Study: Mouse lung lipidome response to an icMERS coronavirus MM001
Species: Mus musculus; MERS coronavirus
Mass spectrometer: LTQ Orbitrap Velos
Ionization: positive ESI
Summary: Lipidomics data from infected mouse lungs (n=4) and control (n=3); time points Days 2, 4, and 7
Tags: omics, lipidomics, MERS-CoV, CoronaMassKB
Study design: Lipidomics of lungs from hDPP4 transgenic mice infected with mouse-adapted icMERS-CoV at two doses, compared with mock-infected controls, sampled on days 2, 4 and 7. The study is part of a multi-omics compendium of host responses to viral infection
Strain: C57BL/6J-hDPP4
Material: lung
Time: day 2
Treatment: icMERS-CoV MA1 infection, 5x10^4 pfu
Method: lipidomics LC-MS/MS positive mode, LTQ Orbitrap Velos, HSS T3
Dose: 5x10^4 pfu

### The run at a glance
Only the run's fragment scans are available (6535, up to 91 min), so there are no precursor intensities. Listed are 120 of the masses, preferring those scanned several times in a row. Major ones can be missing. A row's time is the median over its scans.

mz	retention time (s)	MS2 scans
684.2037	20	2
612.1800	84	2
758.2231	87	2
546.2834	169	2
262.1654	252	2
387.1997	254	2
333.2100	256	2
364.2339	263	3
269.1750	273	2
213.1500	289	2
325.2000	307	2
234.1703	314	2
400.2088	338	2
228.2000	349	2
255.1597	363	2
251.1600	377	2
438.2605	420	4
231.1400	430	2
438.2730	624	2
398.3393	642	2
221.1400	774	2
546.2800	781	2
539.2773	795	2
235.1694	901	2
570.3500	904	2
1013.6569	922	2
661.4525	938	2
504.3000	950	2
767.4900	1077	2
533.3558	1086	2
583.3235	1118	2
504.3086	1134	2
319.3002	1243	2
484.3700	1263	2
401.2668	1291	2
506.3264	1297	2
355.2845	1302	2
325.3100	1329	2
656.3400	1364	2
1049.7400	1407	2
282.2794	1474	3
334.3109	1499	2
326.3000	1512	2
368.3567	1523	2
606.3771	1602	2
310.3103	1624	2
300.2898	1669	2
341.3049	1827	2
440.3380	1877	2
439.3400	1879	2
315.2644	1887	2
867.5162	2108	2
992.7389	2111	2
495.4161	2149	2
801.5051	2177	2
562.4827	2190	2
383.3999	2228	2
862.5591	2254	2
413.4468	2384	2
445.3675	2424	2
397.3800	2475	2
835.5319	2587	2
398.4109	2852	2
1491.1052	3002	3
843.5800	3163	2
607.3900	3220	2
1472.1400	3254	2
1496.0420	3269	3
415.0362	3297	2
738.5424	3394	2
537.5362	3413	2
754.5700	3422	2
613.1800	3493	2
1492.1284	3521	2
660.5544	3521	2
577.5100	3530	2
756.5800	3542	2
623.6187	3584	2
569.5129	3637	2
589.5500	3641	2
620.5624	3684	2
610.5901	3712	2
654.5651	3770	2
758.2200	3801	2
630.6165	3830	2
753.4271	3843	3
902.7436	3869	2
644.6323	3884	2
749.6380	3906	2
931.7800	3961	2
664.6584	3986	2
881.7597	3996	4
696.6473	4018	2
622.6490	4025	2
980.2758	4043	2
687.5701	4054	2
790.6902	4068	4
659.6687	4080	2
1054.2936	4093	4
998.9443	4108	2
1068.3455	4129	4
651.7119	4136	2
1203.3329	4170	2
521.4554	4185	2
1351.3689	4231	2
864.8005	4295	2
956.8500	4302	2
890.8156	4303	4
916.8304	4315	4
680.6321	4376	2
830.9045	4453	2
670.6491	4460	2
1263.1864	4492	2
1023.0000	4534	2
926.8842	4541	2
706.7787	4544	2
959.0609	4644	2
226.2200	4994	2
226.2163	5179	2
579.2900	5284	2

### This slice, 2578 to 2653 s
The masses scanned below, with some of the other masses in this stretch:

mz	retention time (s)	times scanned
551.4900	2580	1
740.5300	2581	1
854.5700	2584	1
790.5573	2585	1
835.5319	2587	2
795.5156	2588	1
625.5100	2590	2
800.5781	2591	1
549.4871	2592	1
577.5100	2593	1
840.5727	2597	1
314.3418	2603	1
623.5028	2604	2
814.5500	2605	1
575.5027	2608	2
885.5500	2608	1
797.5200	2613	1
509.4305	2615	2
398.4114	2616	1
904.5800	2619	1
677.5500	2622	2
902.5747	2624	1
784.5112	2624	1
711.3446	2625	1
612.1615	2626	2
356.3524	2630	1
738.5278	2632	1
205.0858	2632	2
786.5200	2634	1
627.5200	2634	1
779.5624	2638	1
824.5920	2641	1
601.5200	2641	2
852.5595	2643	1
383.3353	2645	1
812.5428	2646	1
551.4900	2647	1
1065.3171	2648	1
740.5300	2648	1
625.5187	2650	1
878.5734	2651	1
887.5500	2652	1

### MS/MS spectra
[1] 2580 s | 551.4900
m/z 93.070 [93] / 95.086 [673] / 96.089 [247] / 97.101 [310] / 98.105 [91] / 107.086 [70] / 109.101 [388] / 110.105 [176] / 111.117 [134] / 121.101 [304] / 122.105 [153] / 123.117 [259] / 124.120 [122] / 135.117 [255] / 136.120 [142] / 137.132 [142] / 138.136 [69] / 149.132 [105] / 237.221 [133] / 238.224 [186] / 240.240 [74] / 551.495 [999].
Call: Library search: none. No formula scored well. By mass alone: 149.132 C11H17+, 137.132 C10H17+, 135.117 C10H15+, 123.117 C9H15+, 121.101 C9H13+, 111.117 C8H15+, 109.101 C8H13+, 107.086 C8H11+, 97.101 C7H13+, 95.086 C7H11+, 93.070 C7H9+.

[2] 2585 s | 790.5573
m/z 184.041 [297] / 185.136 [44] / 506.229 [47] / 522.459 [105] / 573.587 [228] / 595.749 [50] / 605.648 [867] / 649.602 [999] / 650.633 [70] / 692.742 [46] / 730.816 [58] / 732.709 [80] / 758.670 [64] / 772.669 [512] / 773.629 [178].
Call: Best ion formula, uncertain: C42H81NO10P+.
Annotated peaks: m/z 184.041 C11H6NO2+

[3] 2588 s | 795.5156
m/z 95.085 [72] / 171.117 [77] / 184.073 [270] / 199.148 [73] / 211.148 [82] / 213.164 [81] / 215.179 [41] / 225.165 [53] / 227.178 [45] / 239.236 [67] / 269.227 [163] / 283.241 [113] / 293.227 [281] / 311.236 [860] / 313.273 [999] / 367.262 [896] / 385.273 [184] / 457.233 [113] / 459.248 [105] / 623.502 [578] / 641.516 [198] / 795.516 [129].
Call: C44H76O10P+; most likely C44H77O11P as [M+H-H2O]+. No structure assigned.
Annotated peaks: m/z 95.085 C7H11+ | m/z 171.117 C13H15+ | m/z 199.148 C15H19+ | m/z 211.148 C16H19+ | m/z 213.164 C16H21+ | m/z 215.179 C16H23+ | m/z 225.165 C17H21+ | m/z 227.178 C17H23+ | m/z 239.236 C16H31O+ | m/z 269.227 C20H29+ | m/z 283.241 C21H31+ | m/z 313.273 C19H37O3+ | m/z 457.233 C23H38O7P+ | m/z 459.248 C23H40O7P+ | m/z 795.516 C44H76O10P+ (precursor)

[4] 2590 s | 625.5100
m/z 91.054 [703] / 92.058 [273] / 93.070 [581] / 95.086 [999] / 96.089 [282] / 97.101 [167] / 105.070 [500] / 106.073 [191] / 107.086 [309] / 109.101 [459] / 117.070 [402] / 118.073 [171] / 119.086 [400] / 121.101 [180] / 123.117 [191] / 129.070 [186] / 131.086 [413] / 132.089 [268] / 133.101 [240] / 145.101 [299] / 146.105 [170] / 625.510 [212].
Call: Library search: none. No formula scored well. By mass alone: 145.101 C11H13+, 133.101 C10H13+, 131.086 C10H11+, 129.070 C10H9+, 123.117 C9H15+, 121.101 C9H13+, 119.086 C9H11+, 117.070 C9H9+, 109.101 C8H13+, 107.086 C8H11+, 105.070 C8H9+, 97.101 C7H13+, 95.086 C7H11+, 93.070 C7H9+, 91.054 C7H7+.

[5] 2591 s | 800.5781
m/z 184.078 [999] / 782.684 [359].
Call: Best ion formula, uncertain: C44H83NO9P+. Some main peaks are unassigned, so the spectrum may be mixed.

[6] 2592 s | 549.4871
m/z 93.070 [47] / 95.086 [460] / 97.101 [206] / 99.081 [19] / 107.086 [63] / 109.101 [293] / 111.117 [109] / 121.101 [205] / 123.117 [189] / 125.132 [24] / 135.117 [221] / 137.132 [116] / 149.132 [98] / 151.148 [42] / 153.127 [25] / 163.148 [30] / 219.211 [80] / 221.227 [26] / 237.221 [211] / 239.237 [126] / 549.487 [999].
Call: C35H65O4+; most likely C35H66O5 as [M+H-H2O]+. No structure assigned. Likely class: Glycerolipids.
Annotated peaks: m/z 93.070 C7H9+ | m/z 95.086 C7H11+ | m/z 97.101 C7H13+ | m/z 99.081 C6H11O+ | m/z 107.086 C8H11+ | m/z 109.101 C8H13+ | m/z 111.117 C8H15+ | m/z 121.101 C9H13+ | m/z 123.117 C9H15+ | m/z 125.132 C9H17+ | m/z 135.117 C10H15+ | m/z 137.132 C10H17+ | m/z 149.132 C11H17+ | m/z 151.148 C11H19+ | m/z 153.127 C10H17O+ | m/z 163.148 C12H19+ | m/z 219.211 C16H27+ | m/z 221.227 C16H29+ | m/z 237.221 C16H29O+ | m/z 239.237 C16H31O+ | m/z 549.487 C35H65O4+ (precursor)

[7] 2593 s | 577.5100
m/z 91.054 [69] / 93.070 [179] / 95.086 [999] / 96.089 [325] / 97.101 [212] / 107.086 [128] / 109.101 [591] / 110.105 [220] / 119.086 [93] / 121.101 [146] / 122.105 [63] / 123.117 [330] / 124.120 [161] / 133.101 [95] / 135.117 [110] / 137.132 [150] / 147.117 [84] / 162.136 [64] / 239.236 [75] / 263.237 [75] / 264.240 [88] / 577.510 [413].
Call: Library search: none. No formula scored well. By mass alone: 147.117 C11H15+, 137.132 C10H17+, 135.117 C10H15+, 133.101 C10H13+, 123.117 C9H15+, 121.101 C9H13+, 119.086 C9H11+, 109.101 C8H13+, 107.086 C8H11+, 97.101 C7H13+, 95.086 C7H11+, 93.070 C7H9+, 91.054 C7H7+.

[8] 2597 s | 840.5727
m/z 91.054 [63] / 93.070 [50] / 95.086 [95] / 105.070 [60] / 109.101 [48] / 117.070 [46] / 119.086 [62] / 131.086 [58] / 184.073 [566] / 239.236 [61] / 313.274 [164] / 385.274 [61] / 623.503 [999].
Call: Best ion formula, uncertain: C46H83NO10P+.
Annotated peaks: m/z 91.054 C7H7+ | m/z 93.070 C7H9+ | m/z 95.086 C7H11+ | m/z 105.070 C8H9+ | m/z 109.101 C8H13+ | m/z 117.070 C9H9+ | m/z 119.086 C9H11+ | m/z 131.086 C10H11+ | m/z 184.073 C5H15NO4P+ | m/z 239.236 C16H31O+ | m/z 313.274 C19H37O3+

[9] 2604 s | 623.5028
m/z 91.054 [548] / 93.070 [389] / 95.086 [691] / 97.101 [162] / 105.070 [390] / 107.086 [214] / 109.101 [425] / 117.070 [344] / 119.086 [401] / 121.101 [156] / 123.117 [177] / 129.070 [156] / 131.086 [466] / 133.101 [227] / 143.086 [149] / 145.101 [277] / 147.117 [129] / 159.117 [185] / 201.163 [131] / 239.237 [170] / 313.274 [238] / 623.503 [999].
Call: C41H67O4+; most likely C41H68O5 as [M+H-H2O]+. No structure assigned. Likely class: Glycerolipids.
Annotated peaks: m/z 91.054 C7H7+ | m/z 93.070 C7H9+ | m/z 95.086 C7H11+ | m/z 97.101 C7H13+ | m/z 105.070 C8H9+ | m/z 107.086 C8H11+ | m/z 109.101 C8H13+ | m/z 117.070 C9H9+ | m/z 119.086 C9H11+ | m/z 121.101 C9H13+ | m/z 123.117 C9H15+ | m/z 129.070 C10H9+ | m/z 131.086 C10H11+ | m/z 133.101 C10H13+ | m/z 143.086 C11H11+ | m/z 145.101 C11H13+ | m/z 147.117 C11H15+ | m/z 159.117 C12H15+ | m/z 201.163 C15H21+ | m/z 239.237 C16H31O+ | m/z 313.274 C19H37O3+ | m/z 623.503 C41H67O4+ (precursor)

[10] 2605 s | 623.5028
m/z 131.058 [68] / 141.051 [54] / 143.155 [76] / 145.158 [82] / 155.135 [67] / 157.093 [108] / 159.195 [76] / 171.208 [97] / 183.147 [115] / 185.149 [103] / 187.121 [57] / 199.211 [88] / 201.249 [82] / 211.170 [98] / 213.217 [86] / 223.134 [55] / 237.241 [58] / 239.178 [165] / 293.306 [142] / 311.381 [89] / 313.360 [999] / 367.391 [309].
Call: The ion is C41H67O4+. This scan alone may not settle the call.

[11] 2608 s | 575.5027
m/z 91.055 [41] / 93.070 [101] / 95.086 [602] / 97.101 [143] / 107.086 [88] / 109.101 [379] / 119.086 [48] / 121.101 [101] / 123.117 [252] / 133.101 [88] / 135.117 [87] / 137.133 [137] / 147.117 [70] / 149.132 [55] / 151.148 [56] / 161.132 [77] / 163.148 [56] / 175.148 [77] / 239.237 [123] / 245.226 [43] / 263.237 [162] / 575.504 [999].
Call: C37H67O4+; most likely C37H68O5 as [M+H-H2O]+. No structure assigned. Likely class: Glycerolipids.
Annotated peaks: m/z 91.055 C7H7+ | m/z 93.070 C7H9+ | m/z 95.086 C7H11+ | m/z 97.101 C7H13+ | m/z 107.086 C8H11+ | m/z 109.101 C8H13+ | m/z 119.086 C9H11+ | m/z 121.101 C9H13+ | m/z 123.117 C9H15+ | m/z 133.101 C10H13+ | m/z 135.117 C10H15+ | m/z 137.133 C10H17+ | m/z 147.117 C11H15+ | m/z 149.132 C11H17+ | m/z 151.148 C11H19+ | m/z 161.132 C12H17+ | m/z 163.148 C12H19+ | m/z 175.148 C13H19+ | m/z 239.237 C16H31O+ | m/z 245.226 C18H29+ | m/z 263.237 C18H31O+ | m/z 575.504 C37H67O4+ (precursor)

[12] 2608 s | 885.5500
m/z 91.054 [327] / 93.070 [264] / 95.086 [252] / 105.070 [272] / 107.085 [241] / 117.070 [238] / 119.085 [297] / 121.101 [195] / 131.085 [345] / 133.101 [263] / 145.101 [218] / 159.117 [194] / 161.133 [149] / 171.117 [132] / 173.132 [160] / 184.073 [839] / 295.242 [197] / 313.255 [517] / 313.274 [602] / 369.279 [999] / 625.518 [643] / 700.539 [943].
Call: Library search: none. No formula scored well. By mass alone: 171.117 C13H15+, 161.133 C12H17+, 159.117 C12H15+, 145.101 C11H13+, 133.101 C10H13+, 121.101 C9H13+, 119.085 C9H11+, 117.070 C9H9+, 107.085 C8H11+, 105.070 C8H9+, 95.086 C7H11+, 93.070 C7H9+, 91.054 C7H7+.

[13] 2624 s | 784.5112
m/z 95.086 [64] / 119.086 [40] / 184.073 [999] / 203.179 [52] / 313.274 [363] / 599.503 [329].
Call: Fragments are those of a phosphatidylserine. Mass fits PS 36:4, C42H74NO10P, as [M+H]+. Sum composition; the individual chains are not resolved.
Annotated peaks: m/z 95.086 C7H11+ | m/z 119.086 C9H11+ | m/z 203.179 C15H23+ | m/z 313.274 C19H37O3+ | m/z 599.503 C39H67O4+

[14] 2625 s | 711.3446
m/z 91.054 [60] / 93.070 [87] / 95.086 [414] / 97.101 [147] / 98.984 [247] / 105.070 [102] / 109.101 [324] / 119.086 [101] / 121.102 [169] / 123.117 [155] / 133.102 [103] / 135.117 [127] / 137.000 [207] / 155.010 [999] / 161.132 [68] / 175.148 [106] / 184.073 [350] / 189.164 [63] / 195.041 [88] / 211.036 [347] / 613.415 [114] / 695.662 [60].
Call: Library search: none. No formula scored well. By mass alone: 161.132 C12H17+, 133.102 C10H13+, 123.117 C9H15+, 121.102 C9H13+, 119.086 C9H11+, 109.101 C8H13+, 105.070 C8H9+, 97.101 C7H13+, 95.086 C7H11+, 93.070 C7H9+, 91.054 C7H7+.

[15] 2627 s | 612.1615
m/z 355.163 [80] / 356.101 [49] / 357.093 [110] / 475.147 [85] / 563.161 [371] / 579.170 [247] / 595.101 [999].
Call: Reads as siloxane background ion. This scan alone may not settle the call.

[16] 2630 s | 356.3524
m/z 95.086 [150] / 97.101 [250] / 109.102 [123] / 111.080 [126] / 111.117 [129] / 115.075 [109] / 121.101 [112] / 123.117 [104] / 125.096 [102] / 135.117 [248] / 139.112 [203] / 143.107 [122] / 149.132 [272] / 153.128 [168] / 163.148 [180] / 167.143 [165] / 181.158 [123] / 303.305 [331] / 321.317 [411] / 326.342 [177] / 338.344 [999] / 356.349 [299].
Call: C22H46NO2+; most likely C22H45NO2 as [M+H]+. No structure assigned.
Ranked candidates for C22H45NO2 [M+H]+: 22-aminodocosanoic acid, NCCCCCCCCCCCCCCCCCCCCCC(=O)O 0.24 | not listed 0.76
Annotated peaks: m/z 95.086 C7H11+ | m/z 97.101 C7H13+ | m/z 109.102 C8H13+ | m/z 111.080 C7H11O+ | m/z 111.117 C8H15+ | m/z 115.075 C6H11O2+ | m/z 121.101 C9H13+ | m/z 123.117 C9H15+ | m/z 125.096 C8H13O+ | m/z 135.117 C10H15+ | m/z 139.112 C9H15O+ | m/z 143.107 C8H15O2+ | m/z 149.132 C11H17+ | m/z 153.128 C10H17O+ | m/z 163.148 C12H19+ | m/z 167.143 C11H19O+ | m/z 181.158 C12H21O+ | m/z 303.305 C22H39+ (2 H2O + NH3 lost) | m/z 321.317 C22H41O+ (H2O + NH3 lost) | m/z 326.342 C21H44NO+ (CH2O lost) | m/z 338.344 C22H44NO+ (H2O lost) | m/z 356.349 C22H46NO2+ (precursor)

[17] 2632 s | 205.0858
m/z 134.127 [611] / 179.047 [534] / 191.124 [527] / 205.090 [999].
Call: Best ion formula, uncertain: C12H13O3+.

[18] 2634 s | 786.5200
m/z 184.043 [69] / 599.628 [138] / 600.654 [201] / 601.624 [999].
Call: Best ion formula, uncertain: C42H75NO10P+. The selected precursor is its M+2 isotope peak.

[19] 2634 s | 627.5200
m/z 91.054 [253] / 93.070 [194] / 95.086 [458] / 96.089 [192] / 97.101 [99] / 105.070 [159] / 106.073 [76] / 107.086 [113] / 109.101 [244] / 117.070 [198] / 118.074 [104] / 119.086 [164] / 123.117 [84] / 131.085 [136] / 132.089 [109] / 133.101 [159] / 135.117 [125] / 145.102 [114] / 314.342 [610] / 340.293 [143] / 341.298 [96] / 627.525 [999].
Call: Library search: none. No formula scored well. By mass alone: 145.102 C11H13+, 135.117 C10H15+, 133.101 C10H13+, 131.085 C10H11+, 123.117 C9H15+, 119.086 C9H11+, 117.070 C9H9+, 109.101 C8H13+, 107.086 C8H11+, 105.070 C8H9+, 97.101 C7H13+, 95.086 C7H11+, 93.070 C7H9+, 91.054 C7H7+.

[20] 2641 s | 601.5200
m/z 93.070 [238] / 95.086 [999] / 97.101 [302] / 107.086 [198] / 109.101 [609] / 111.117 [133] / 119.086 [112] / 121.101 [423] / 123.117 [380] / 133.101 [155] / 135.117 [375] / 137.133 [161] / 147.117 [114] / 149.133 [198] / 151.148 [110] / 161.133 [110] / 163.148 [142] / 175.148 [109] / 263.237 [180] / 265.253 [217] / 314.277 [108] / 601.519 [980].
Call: C39H69O4+; most likely C39H70O5 as [M+H-H2O]+. No structure assigned.
Annotated peaks: m/z 93.070 C7H9+ | m/z 95.086 C7H11+ | m/z 97.101 C7H13+ | m/z 107.086 C8H11+ | m/z 109.101 C8H13+ | m/z 111.117 C8H15+ | m/z 119.086 C9H11+ | m/z 121.101 C9H13+ | m/z 123.117 C9H15+ | m/z 133.101 C10H13+ | m/z 135.117 C10H15+ | m/z 137.133 C10H17+ | m/z 147.117 C11H15+ | m/z 149.133 C11H17+ | m/z 151.148 C11H19+ | m/z 161.133 C12H17+ | m/z 163.148 C12H19+ | m/z 175.148 C13H19+ | m/z 263.237 C18H31O+ | m/z 265.253 C18H33O+ | m/z 601.519 C39H69O4+ (precursor)

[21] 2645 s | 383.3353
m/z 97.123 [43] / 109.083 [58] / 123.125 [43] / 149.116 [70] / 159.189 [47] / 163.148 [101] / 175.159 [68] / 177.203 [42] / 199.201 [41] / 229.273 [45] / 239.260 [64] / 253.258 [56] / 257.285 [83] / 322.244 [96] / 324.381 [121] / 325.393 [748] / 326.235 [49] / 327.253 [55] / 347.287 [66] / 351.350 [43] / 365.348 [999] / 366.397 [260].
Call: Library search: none. No formula scored well. By mass alone: 163.148 C12H19+, 149.116 C7H17O3+.

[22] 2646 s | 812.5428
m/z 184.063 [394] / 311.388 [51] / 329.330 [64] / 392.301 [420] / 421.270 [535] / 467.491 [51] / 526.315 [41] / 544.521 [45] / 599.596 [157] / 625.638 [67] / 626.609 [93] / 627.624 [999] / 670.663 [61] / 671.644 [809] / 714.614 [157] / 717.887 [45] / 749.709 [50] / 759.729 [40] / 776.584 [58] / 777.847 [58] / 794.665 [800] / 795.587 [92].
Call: Best ion formula, uncertain: C44H79NO10P+. Some main peaks are unassigned, so the spectrum may be mixed.

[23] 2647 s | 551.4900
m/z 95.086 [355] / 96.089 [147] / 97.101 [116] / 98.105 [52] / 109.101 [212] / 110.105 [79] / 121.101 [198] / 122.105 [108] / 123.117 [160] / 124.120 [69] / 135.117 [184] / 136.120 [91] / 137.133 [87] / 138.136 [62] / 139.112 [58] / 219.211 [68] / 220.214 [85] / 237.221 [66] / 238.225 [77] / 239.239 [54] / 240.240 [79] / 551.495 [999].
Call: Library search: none. No formula scored well. By mass alone: 137.133 C10H17+, 135.117 C10H15+, 123.117 C9H15+, 121.101 C9H13+, 109.101 C8H13+, 97.101 C7H13+, 95.086 C7H11+.

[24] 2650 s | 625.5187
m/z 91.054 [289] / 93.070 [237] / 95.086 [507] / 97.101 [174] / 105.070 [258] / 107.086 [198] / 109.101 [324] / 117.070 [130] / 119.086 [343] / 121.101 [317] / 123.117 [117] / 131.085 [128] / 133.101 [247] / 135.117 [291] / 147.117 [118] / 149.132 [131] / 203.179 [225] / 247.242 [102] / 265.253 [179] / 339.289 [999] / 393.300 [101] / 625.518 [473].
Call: C41H69O4+; most likely C41H70O5 as [M+H-H2O]+. No structure assigned.
Annotated peaks: m/z 91.054 C7H7+ | m/z 93.070 C7H9+ | m/z 95.086 C7H11+ | m/z 97.101 C7H13+ | m/z 105.070 C8H9+ | m/z 107.086 C8H11+ | m/z 109.101 C8H13+ | m/z 117.070 C9H9+ | m/z 119.086 C9H11+ | m/z 121.101 C9H13+ | m/z 123.117 C9H15+ | m/z 131.085 C10H11+ | m/z 133.101 C10H13+ | m/z 135.117 C10H15+ | m/z 147.117 C11H15+ | m/z 149.132 C11H17+ | m/z 203.179 C15H23+ | m/z 247.242 C18H31+ | m/z 265.253 C18H33O+ | m/z 339.289 C21H39O3+ | m/z 393.300 C24H41O4+ | m/z 625.518 C41H69O4+ (precursor)

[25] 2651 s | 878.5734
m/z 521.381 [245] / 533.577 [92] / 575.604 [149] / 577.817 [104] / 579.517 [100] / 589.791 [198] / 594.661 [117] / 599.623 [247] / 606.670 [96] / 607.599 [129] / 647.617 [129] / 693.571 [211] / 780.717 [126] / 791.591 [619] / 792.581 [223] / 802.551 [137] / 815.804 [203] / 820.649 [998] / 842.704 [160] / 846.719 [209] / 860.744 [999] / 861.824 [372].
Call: Best ion formula, uncertain: C52H81NO8P+. This scan alone may not settle the call. Some main peaks are unassigned, so the spectrum may be mixed.

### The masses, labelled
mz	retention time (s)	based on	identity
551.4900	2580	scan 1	unassigned
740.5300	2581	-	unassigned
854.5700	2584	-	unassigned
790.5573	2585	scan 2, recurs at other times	tentatively C42H81NO10P+ (perhaps background, or a peak's tail)
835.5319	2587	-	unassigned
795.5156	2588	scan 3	probably C44H77O11P [M+H-H2O]+
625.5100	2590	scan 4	unassigned
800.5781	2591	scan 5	tentatively C44H83NO9P+ (the spectrum may be mixed)
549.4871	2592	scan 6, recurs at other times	probably C35H66O5 [M+H-H2O]+ (perhaps background, or a peak's tail)
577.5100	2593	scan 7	unassigned
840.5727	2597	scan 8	tentatively C46H83NO10P+
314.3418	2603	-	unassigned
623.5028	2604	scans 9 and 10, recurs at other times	probably C41H68O5 [M+H-H2O]+ (perhaps background, or a peak's tail)
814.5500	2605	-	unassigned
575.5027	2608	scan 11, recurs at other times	probably C37H68O5 [M+H-H2O]+ (perhaps background, or a peak's tail)
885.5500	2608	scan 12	unassigned
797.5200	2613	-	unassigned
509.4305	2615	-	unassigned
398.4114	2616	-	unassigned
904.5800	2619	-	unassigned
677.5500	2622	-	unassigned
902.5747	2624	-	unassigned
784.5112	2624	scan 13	PS 36:4, C42H74NO10P [M+H]+
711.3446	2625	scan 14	unassigned
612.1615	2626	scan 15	probably a siloxane background ion
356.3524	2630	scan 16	probably C22H45NO2 [M+H]+
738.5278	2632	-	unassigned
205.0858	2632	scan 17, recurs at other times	tentatively C12H13O3+ (perhaps background, or a peak's tail)
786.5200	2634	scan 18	perhaps an isotope peak of C42H75NO10P+
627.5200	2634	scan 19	unassigned
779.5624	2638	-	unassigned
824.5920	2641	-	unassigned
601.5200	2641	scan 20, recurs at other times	probably C39H70O5 [M+H-H2O]+ (perhaps background, or a peak's tail)
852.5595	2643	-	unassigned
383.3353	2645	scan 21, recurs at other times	unassigned (perhaps background, or a peak's tail)
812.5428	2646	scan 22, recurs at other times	tentatively C44H79NO10P+ (the spectrum may be mixed) (perhaps background, or a peak's tail)
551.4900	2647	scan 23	unassigned
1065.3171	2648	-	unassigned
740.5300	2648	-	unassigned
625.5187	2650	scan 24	probably C41H70O5 [M+H-H2O]+
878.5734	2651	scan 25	tentatively C52H81NO8P+ (the spectrum may be mixed)
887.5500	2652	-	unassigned